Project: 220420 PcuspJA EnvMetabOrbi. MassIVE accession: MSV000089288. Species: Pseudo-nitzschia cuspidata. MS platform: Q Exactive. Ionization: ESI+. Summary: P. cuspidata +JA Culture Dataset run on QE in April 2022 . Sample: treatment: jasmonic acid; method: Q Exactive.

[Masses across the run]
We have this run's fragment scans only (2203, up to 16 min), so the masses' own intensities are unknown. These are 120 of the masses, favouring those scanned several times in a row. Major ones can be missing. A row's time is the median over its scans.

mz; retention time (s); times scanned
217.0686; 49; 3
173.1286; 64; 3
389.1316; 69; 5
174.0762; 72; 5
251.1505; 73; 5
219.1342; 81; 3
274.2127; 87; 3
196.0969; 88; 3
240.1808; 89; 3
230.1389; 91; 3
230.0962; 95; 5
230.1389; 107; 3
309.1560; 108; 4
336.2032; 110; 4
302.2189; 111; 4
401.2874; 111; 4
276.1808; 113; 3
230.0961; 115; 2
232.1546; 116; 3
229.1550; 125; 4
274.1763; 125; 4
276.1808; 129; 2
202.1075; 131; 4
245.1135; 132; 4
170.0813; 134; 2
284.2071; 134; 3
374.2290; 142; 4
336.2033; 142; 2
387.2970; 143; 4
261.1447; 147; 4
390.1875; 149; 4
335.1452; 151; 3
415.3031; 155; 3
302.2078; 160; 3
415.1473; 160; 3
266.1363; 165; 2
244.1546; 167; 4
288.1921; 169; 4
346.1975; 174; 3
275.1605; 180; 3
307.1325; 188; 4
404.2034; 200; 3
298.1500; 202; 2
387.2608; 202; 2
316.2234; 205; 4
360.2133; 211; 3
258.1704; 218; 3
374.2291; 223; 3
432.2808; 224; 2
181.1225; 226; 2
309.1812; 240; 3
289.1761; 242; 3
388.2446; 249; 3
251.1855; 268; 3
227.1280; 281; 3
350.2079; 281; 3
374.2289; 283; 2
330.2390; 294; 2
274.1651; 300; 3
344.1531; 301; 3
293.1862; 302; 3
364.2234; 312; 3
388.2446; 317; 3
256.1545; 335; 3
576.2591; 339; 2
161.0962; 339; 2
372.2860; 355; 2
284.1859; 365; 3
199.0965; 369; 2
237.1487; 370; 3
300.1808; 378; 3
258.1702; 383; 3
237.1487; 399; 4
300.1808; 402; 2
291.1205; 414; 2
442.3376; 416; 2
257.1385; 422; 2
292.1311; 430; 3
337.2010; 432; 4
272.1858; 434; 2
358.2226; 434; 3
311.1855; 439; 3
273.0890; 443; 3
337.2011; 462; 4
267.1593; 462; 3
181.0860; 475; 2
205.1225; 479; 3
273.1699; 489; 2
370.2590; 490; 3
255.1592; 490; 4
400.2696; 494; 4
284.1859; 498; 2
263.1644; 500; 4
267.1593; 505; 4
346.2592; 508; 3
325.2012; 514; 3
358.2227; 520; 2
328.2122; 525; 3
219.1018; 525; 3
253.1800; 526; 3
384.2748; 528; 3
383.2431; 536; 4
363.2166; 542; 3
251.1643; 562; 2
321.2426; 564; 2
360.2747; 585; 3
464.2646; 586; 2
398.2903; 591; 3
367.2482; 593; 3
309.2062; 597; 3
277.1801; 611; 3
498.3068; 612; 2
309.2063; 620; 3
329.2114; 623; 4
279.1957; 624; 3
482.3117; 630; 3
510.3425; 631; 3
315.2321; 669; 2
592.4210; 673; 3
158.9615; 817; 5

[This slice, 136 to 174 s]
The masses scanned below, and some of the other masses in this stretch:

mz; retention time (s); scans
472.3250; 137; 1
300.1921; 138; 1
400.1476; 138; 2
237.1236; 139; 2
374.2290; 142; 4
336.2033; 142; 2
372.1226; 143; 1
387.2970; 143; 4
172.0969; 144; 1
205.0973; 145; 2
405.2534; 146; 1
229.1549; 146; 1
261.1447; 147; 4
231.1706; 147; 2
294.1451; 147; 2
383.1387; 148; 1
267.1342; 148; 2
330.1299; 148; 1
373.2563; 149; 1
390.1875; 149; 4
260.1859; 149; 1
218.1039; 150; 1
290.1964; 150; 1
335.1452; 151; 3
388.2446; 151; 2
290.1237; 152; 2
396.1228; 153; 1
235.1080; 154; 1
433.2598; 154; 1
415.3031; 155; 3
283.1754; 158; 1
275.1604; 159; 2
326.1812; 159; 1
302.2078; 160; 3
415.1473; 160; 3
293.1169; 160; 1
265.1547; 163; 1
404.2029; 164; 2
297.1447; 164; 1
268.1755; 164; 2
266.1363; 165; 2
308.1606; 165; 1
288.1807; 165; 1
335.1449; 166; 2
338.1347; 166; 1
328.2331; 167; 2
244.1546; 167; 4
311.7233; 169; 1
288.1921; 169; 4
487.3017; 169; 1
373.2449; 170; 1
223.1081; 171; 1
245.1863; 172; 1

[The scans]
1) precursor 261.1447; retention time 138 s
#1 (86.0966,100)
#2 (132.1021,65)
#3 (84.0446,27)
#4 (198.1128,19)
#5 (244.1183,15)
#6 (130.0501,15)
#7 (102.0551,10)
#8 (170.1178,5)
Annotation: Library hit: gamma-Glutamylleucine; C11H20N2O5; [M+H]+; CC(C)CC(NC(=O)CCC(N)C(=O)O)C(=O)O. Isomers are not excluded.
Annotated peaks: 84.0446 C4H6NO+; 86.0966 C5H12N+; 102.0551 C4H8NO2+; 130.0501 C5H8NO3+; 132.1021 C6H14NO2+; 170.1178 C9H16NO2+ (C2H5NO3 lost); 198.1128 C10H16NO3+ (CH5NO2 lost); 244.1183 C11H18NO5+ (NH3 lost)

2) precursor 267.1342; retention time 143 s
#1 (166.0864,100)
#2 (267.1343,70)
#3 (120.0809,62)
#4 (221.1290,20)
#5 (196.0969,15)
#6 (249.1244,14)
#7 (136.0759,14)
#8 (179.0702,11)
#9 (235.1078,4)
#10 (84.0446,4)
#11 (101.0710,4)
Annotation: [M+H]+ of C13H18N2O4; probably H-Thr-Phe-OH, CC(O)C(N)C(=O)NC(Cc1ccccc1)C(=O)O or a near isomer. Estimated probability 0.84.
Annotated peaks: 84.0446 C4H6NO+; 101.0710 C4H9N2O+; 120.0809 C8H10N+; 136.0759 C8H10NO+; 166.0864 C9H12NO2+; 179.0702 C10H11O3+ (C3H8N2O lost); 196.0969 C10H14NO3+ (C3H5NO lost); 221.1290 C12H17N2O2+ (CH2O2 lost); 235.1078 C12H15N2O3+ (CH4O lost); 249.1244 C13H17N2O3+ (H2O lost); 267.1343 precursor

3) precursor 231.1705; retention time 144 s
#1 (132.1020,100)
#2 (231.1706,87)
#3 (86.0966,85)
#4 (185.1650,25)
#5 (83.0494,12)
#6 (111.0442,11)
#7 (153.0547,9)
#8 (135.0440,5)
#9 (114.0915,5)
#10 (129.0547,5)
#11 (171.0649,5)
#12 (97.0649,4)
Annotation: Likely formula C11H22N2O3 ([M+H]+, ion C11H23N2O3+). Estimated probability 0.94. Class: Carboxylic acids and derivatives.
Chance of each structure for C11H22N2O3 [M+H]+: Valylleucine, CC(C)CC(NC(=O)C(N)C(C)C)C(=O)O: 25%; ValylIsoleucine, CCC(C)C(NC(=O)C(N)C(C)C)C(=O)O: 11%; Leucylvaline, CC(C)CC(N)C(=O)NC(C(=O)O)C(C)C: 4%; none of these: 60%
Annotated peaks: 83.0494 C5H7O+; 86.0966 C5H12N+; 97.0649 C6H9O+; 111.0442 C6H7O2+; 114.0915 C6H12NO+; 129.0547 C6H9O3+; 132.1020 C6H14NO2+ (C5H9NO lost); 185.1650 C10H21N2O+ (CH2O2 lost); 231.1706 precursor

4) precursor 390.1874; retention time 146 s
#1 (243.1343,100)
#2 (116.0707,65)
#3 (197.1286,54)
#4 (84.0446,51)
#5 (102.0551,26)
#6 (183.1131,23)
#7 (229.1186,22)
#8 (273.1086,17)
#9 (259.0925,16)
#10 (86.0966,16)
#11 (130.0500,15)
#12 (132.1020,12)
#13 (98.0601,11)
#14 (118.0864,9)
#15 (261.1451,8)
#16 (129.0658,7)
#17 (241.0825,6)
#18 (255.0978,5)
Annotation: Composition C16H28N3O8+; not identified further. Estimated probability 1.00.
Annotated peaks: 84.0446 C4H6NO+; 86.0966 C5H12N+; 98.0601 C5H8NO+; 102.0551 C4H8NO2+; 116.0707 C5H10NO2+; 118.0864 C5H12NO2+; 129.0658 C5H9N2O2+; 130.0500 C5H8NO3+; 132.1020 C6H14NO2+; 183.1131 C9H15N2O2+; 197.1286 C10H17N2O2+; 229.1186 C10H17N2O4+; 241.0825 C10H13N2O5+; 243.1343 C11H19N2O4+; 255.0978 C11H15N2O5+; 259.0925 C10H15N2O6+; 261.1451 C11H21N2O5+; 273.1086 C11H17N2O6+

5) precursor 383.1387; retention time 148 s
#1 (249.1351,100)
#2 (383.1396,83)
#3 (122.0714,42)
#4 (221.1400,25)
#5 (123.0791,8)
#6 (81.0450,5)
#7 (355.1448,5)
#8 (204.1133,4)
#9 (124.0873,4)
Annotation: Ranked ion formulas (unconfirmed): C16H23N4O5S+ 0.51. If right, neutral C16H22N4O5S, [M+H]+. Under C16H23N4O5S+: assigned product ions: 355.1448 C15H23N4O4S+, 249.1351 C12H17N4O2+, 221.1400 C11H17N4O+, 204.1133 C11H14N3O+, 124.0873 C6H10N3+, 122.0714 C6H8N3+, 81.0450 C4H5N2+. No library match.

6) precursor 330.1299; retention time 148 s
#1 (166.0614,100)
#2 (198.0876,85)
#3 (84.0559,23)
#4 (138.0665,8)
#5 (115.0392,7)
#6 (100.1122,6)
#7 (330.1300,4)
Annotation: Likely formula C13H19N3O7 ([M+H]+, ion C13H20N3O7+). Estimated probability 0.98.
Chance of each structure for C13H19N3O7 [M+H]+: COC(=O)CCC(=O)c1ncn(C2OC(CO)C(O)C2O)c1N (in silico): 12%; none of these: 88%
Annotated peaks: 84.0559 C3H6N3+; 100.1122 C6H14N+; 115.0392 C5H7O3+; 138.0665 C6H8N3O+; 166.0614 C7H8N3O2+; 198.0876 C8H12N3O3+; 330.1300 precursor

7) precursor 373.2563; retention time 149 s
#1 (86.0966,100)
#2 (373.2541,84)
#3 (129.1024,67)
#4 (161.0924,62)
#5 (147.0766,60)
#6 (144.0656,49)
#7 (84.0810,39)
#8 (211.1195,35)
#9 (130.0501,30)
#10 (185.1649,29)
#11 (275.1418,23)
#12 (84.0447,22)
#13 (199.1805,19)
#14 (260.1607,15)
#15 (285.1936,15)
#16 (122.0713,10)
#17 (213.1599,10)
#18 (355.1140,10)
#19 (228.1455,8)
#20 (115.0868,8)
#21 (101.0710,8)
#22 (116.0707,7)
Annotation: Ranked ion formulas (unconfirmed): C16H33N6O4+ 0.76. If right, neutral C16H32N6O4, [M+H]+. Under C16H33N6O4+: assigned product ions: 260.1607 C11H22N3O4+, 228.1455 C9H18N5O2+, 213.1599 C11H21N2O2+, 211.1195 C9H15N4O2+, 199.1805 C11H23N2O+, 185.1649 C10H21N2O+, 161.0924 C6H13N2O3+, 147.0766 C5H11N2O3+, 144.0656 C6H10NO3+, 130.0501 C5H8NO3+, 129.1024 C6H13N2O+, 122.0713 C6H8N3+, 116.0707 C5H10NO2+, 115.0868 C5H11N2O+, 101.0710 C4H9N2O+, 86.0966 C5H12N+, 84.0810 C5H10N+, 84.0447 C4H6NO+. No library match.

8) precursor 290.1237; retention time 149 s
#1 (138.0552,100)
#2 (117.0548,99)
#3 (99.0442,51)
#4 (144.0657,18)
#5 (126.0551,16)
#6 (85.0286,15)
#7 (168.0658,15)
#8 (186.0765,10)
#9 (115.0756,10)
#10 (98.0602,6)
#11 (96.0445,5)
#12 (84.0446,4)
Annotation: Composition C12H20NO7+; not identified further. Estimated probability 1.00. Class: Organooxygen compounds.
Annotated peaks: 84.0446 C4H6NO+; 85.0286 C4H5O2+; 96.0445 C5H6NO+; 98.0602 C5H8NO+; 99.0442 C5H7O2+; 115.0756 C6H11O2+; 117.0548 C5H9O3+; 126.0551 C6H8NO2+; 138.0552 C7H8NO2+; 144.0657 C6H10NO3+; 168.0658 C8H10NO3+; 186.0765 C8H12NO4+

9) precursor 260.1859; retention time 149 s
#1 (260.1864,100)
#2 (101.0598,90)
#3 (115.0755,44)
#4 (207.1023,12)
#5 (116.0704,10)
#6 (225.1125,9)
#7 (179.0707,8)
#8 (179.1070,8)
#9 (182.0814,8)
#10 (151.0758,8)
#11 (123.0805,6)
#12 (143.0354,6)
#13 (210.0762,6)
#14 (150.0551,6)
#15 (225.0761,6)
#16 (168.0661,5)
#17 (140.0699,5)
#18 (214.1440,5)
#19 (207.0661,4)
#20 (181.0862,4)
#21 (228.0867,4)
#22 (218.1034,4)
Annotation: Best ion formula, uncertain: C13H26NO4+. Estimated probability 0.89.
Annotated peaks: 101.0598 C5H9O2+; 115.0755 C6H11O2+; 116.0704 C5H10NO2+; 140.0699 C7H10NO2+; 179.1070 C11H15O2+; 214.1440 C11H20NO3+ (C2H6O lost); 260.1864 precursor

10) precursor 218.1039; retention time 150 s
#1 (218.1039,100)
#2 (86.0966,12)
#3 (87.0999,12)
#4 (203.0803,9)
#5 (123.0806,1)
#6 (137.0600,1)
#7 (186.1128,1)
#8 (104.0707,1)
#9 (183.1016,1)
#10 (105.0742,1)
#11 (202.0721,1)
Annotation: Small ions: 104.0707 C4H10NO2+, 86.0966 C5H12N+. Formula: undetermined. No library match.

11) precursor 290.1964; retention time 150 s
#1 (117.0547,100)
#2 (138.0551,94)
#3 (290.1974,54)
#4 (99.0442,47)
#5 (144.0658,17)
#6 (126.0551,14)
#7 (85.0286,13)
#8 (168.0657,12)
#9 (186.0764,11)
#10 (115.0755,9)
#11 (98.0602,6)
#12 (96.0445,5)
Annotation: Best ion formula, uncertain: C14H28NO5+. Estimated probability 0.51.
Annotated peaks: 85.0286 C4H5O2+; 96.0445 C5H6NO+; 98.0602 C5H8NO+; 99.0442 C5H7O2+; 115.0755 C6H11O2+; 117.0547 C5H9O3+; 126.0551 C6H8NO2+; 138.0551 C7H8NO2+; 144.0658 C6H10NO3+; 290.1974 precursor

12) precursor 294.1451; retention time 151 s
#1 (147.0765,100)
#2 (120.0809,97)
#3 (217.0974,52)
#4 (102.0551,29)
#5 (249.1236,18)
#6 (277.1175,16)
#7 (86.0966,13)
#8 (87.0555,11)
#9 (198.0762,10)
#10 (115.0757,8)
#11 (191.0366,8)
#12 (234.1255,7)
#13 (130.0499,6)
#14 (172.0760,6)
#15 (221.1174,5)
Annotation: [M+H]+ of C14H19N3O4; probably Phe-Gln, NC(=O)CCC(NC(=O)C(N)Cc1ccccc1)C(=O)O or a near isomer. Estimated probability 0.74.
Annotated peaks: 86.0966 C5H12N+; 87.0555 C3H7N2O+; 102.0551 C4H8NO2+; 115.0757 C6H11O2+; 120.0809 C8H10N+; 130.0499 C5H8NO3+; 147.0765 C5H11N2O3+; 172.0760 C11H10NO+; 198.0762 C9H12NO4+ (C5H8N2 lost); 217.0974 C12H13N2O2+ (C2H7NO2 lost); 221.1174 C13H17O3+ (CH3N3O lost); 249.1236 C13H17N2O3+ (CH3NO lost)

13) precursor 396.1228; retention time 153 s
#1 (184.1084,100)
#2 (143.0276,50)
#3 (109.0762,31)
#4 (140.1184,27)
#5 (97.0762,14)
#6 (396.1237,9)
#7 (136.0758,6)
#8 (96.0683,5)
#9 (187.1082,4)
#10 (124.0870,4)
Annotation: Best ion formula, uncertain: C17H22N3O6S+. Estimated probability 0.56.
Annotated peaks: 97.0762 C5H9N2+; 109.0762 C6H9N2+; 124.0870 C6H10N3+; 136.0758 C8H10NO+; 140.1184 C7H14N3+; 143.0276 C5H7N2OS+; 184.1084 C8H14N3O2+; 187.1082 C8H15N2O3+; 396.1237 precursor

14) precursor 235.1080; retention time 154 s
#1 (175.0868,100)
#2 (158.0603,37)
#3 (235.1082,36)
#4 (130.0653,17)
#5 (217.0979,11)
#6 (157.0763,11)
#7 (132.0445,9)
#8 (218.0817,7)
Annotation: Likely formula C12H14N2O3 ([M+H]+, ion C12H15N2O3+). Estimated probability 0.93.
Chance of each structure for C12H14N2O3 [M+H]+: COC(=O)C(N)CC1C(=O)Nc2ccccc21 (in silico): 15%; COC(=O)CC1c2ccccc2NC(=O)C1N: 5%; COC(=O)C1CC2c3ccccc3NOC2N1: 5%; COC(=O)C1CC2(O)c3ccccc3NC2N1: 5%; none of these: 70%
Annotated peaks: 130.0653 C9H8N+; 132.0445 C8H6NO+; 157.0763 C10H9N2+ (C2H6O3 lost); 158.0603 C10H8NO+ (C2H7NO2 lost); 175.0868 C10H11N2O+ (C2H4O2 lost); 217.0979 C12H13N2O2+ (H2O lost); 218.0817 C12H12NO3+ (NH3 lost); 235.1082 precursor

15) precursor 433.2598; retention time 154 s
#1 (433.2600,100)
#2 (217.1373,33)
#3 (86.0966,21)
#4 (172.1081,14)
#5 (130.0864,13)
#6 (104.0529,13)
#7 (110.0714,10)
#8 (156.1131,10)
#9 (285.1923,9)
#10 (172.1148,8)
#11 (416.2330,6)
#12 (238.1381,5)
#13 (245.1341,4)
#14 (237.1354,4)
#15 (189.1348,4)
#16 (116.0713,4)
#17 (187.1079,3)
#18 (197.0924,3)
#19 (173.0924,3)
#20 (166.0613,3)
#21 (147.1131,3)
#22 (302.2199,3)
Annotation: Mass differences fit NH3 to 416.2330. Small ions: 173.0924 C7H13N2O3+, 172.1081 C7H14N3O2+, 156.1131 C7H14N3O+, 147.1131 C6H15N2O2+, 130.0864 C6H12NO2+, 110.0714 C5H8N3+, 86.0966 C5H12N+. Formula: undetermined. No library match.

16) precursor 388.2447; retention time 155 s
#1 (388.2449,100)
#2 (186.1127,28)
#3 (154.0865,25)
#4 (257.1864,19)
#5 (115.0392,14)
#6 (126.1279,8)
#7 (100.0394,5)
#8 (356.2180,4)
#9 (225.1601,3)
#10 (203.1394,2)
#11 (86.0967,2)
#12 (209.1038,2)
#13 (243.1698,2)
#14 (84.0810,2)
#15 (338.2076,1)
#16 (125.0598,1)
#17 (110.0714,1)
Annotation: Composition C18H34N3O6+; not identified further. Estimated probability 0.99.
Annotated peaks: 84.0810 C5H10N+; 86.0967 C5H12N+; 100.0394 C4H6NO2+; 110.0714 C5H8N3+; 115.0392 C5H7O3+; 125.0598 C7H9O2+; 126.1279 C8H16N+; 154.0865 C8H12NO2+; 186.1127 C9H16NO3+; 203.1394 C9H19N2O3+; 225.1601 C12H21N2O2+; 243.1698 C12H23N2O3+; 257.1864 C13H25N2O3+; 338.2076 C17H28N3O4+; 356.2180 C17H30N3O5+ (CH4O lost); 388.2449 precursor

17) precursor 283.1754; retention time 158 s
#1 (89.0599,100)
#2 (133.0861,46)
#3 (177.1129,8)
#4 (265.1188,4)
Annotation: Putatively Hexaethylene glycol (C12H26O7, [M+H]+): OCCOCCOCCOCCOCCOCCO Isomers are not excluded.
Annotated peaks: 89.0599 C4H9O2+ (piece *CCOCCO); 177.1129 C8H17O4+ (piece *CCOCCOCCOCCO)

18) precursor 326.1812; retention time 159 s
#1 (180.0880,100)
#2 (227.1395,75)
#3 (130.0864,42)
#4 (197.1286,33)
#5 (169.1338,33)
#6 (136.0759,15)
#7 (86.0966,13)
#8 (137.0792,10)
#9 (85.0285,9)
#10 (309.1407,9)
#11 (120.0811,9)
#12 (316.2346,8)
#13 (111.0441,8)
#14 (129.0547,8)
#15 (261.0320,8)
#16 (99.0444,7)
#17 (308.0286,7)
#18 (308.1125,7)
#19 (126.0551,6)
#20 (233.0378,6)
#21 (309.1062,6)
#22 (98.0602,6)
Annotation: Best ion formula, uncertain: C13H28NO8+. This spectrum alone may not be enough to confirm it.

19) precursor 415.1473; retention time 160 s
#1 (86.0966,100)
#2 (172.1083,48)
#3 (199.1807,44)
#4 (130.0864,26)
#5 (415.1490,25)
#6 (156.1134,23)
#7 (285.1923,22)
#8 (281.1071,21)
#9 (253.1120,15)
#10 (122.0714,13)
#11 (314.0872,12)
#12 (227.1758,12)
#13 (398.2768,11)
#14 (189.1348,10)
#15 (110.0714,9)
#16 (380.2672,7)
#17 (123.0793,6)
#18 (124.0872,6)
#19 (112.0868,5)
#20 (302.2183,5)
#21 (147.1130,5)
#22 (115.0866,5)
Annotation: Small ions: 172.1083 C7H14N3O2+, 156.1134 C7H14N3O+, 147.1130 C6H15N2O2+, 130.0864 C6H12NO2+, 124.0872 C6H10N3+, 122.0714 C6H8N3+, 112.0868 C5H10N3+, 110.0714 C5H8N3+, 86.0966 C5H12N+. Ranked ion formulas (unconfirmed): C17H27N4O4S2+ 0.22. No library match.

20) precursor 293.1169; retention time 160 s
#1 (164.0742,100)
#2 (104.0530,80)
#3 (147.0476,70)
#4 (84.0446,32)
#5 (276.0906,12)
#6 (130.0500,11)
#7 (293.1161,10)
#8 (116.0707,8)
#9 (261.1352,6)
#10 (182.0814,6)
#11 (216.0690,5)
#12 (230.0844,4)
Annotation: Level 3: related to the [M+H]+ ion of gamma-Glutamylmethionine, CSCCC(NC(=O)CCC(N)C(=O)O)C(=O)O, with +CH2 (+14.0157 Da). Ion C11H21N2O5S+, neutral C11H20N2O5S. Suggests one more CH2 (methylated form or homolog).
Annotated peaks: 84.0446 C4H6NO+; 104.0530 C4H10NS+; 116.0707 C5H10NO2+; 130.0500 C5H8NO3+; 147.0476 C6H11O2S+; 164.0742 C6H14NO2S+; 182.0814 C9H12NO3+; 216.0690 C9H14NO3S+ (C2H7NO2 lost); 230.0844 C10H16NO3S+ (CH5NO2 lost); 276.0906 C11H18NO5S+ (NH3 lost); 293.1161 precursor

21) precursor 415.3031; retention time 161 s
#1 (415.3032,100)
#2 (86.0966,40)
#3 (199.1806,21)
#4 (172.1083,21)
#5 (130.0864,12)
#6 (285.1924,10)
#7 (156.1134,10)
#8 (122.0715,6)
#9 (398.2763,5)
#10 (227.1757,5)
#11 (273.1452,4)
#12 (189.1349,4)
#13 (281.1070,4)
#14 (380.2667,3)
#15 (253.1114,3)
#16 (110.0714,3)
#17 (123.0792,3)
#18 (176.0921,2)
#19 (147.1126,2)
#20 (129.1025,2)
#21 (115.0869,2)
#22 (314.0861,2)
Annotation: Likely formula C19H38N6O4 ([M+H]+, ion C19H39N6O4+). Estimated probability 0.98.
Annotated peaks: 86.0966 C5H12N+; 110.0714 C5H8N3+; 115.0869 C5H11N2O+; 122.0715 C6H8N3+; 129.1025 C6H13N2O+; 130.0864 C6H12NO2+; 147.1126 C6H15N2O2+; 156.1134 C7H14N3O+; 172.1083 C7H14N3O2+; 176.0921 C7H14NO4+; 189.1349 C7H17N4O2+; 199.1806 C11H23N2O+; 227.1757 C12H23N2O2+; 285.1924 C13H25N4O3+; 380.2667 C19H34N5O3+ (H2O + NH3 lost); 398.2763 C19H36N5O4+ (NH3 lost); 415.3032 precursor

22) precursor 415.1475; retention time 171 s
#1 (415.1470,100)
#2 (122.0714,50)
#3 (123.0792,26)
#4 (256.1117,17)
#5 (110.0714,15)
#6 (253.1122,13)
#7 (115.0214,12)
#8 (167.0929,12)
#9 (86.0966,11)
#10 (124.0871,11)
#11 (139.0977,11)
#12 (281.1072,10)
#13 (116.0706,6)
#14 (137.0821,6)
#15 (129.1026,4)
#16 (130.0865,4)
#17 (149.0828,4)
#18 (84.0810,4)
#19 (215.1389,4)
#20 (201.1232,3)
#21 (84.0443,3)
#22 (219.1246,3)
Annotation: Small ions: 167.0929 C7H11N4O+, 149.0828 C7H9N4+, 139.0977 C6H11N4+, 137.0821 C6H9N4+, 130.0865 C6H12NO2+, 129.1026 C6H13N2O+, 124.0871 C6H10N3+, 122.0714 C6H8N3+, 116.0706 C5H10NO2+, 110.0714 C5H8N3+, 86.0966 C5H12N+, 84.0810 C5H10N+, 84.0443 C4H6NO+. Ranked ion formulas (unconfirmed): C17H27N4O4S2+ 0.10. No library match.

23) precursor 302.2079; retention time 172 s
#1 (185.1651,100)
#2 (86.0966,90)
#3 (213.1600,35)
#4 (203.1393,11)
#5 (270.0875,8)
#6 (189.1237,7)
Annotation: Likely formula C14H27N3O4 ([M+H]+, ion C14H28N3O4+). Estimated probability 0.97.
Annotated peaks: 86.0966 C5H12N+; 185.1651 C10H21N2O+; 189.1237 C8H17N2O3+; 203.1393 C9H19N2O3+ (C5H9NO lost); 213.1600 C11H21N2O2+ (C3H7NO2 lost)

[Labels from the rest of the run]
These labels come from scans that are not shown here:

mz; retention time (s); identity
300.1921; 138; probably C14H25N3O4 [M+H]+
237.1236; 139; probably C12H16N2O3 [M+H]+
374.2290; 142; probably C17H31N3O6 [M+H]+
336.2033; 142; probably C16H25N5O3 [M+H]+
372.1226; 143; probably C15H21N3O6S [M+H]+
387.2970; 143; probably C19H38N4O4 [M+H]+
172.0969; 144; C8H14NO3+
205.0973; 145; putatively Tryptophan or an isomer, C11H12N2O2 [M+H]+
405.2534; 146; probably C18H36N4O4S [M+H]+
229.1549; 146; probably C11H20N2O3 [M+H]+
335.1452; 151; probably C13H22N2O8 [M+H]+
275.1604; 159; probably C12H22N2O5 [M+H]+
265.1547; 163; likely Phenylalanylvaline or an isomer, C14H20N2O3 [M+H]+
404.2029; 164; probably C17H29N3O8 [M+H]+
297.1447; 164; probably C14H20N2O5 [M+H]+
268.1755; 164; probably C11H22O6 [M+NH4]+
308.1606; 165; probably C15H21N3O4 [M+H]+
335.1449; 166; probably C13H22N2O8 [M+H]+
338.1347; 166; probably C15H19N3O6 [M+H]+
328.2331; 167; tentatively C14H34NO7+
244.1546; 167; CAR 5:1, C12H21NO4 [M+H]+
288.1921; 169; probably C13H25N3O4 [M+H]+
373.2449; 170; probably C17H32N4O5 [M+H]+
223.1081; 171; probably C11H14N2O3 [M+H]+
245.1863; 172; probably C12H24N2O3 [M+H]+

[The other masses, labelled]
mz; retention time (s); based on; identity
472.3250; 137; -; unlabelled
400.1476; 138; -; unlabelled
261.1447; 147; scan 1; putatively gamma-Glutamylleucine or an isomer, C11H20N2O5 [M+H]+
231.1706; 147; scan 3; probably C11H22N2O3 [M+H]+
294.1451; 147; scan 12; likely Phe-Gln or an isomer, C14H19N3O4 [M+H]+
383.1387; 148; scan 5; unlabelled
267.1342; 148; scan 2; likely H-Thr-Phe-OH or an isomer, C13H18N2O4 [M+H]+
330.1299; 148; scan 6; probably C13H19N3O7 [M+H]+
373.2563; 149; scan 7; unlabelled
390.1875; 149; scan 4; C16H28N3O8+
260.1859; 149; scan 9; tentatively C13H26NO4+
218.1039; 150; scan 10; unlabelled
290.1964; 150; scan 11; tentatively C14H28NO5+
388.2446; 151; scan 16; C18H34N3O6+
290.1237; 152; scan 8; C12H20NO7+
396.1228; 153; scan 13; tentatively C17H22N3O6S+
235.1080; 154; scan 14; probably C12H14N2O3 [M+H]+
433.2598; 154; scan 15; unlabelled
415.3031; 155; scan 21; probably C19H38N6O4 [M+H]+
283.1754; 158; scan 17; putatively Hexaethylene glycol, C12H26O7 [M+H]+, usually a lab contaminant
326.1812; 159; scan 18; tentatively C13H28NO8+
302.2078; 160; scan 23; probably C14H27N3O4 [M+H]+
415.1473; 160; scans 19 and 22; unlabelled
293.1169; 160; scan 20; probably C11H20N2O5S [M+H]+
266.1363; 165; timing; probably [M+Na]+ of the molecule that gives 244.1546 (CAR 5:1)
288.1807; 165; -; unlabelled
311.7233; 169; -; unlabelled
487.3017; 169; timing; probably [2M+H]+ of the molecule that gives 244.1546 (CAR 5:1)

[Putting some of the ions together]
- At 167 s, 3 masses probably come from one molecule, CAR 5:1 (C12H21NO4): 244.1546 [M+H]+, 266.1363 [M+Na]+ and 487.3017 [2M+H]+.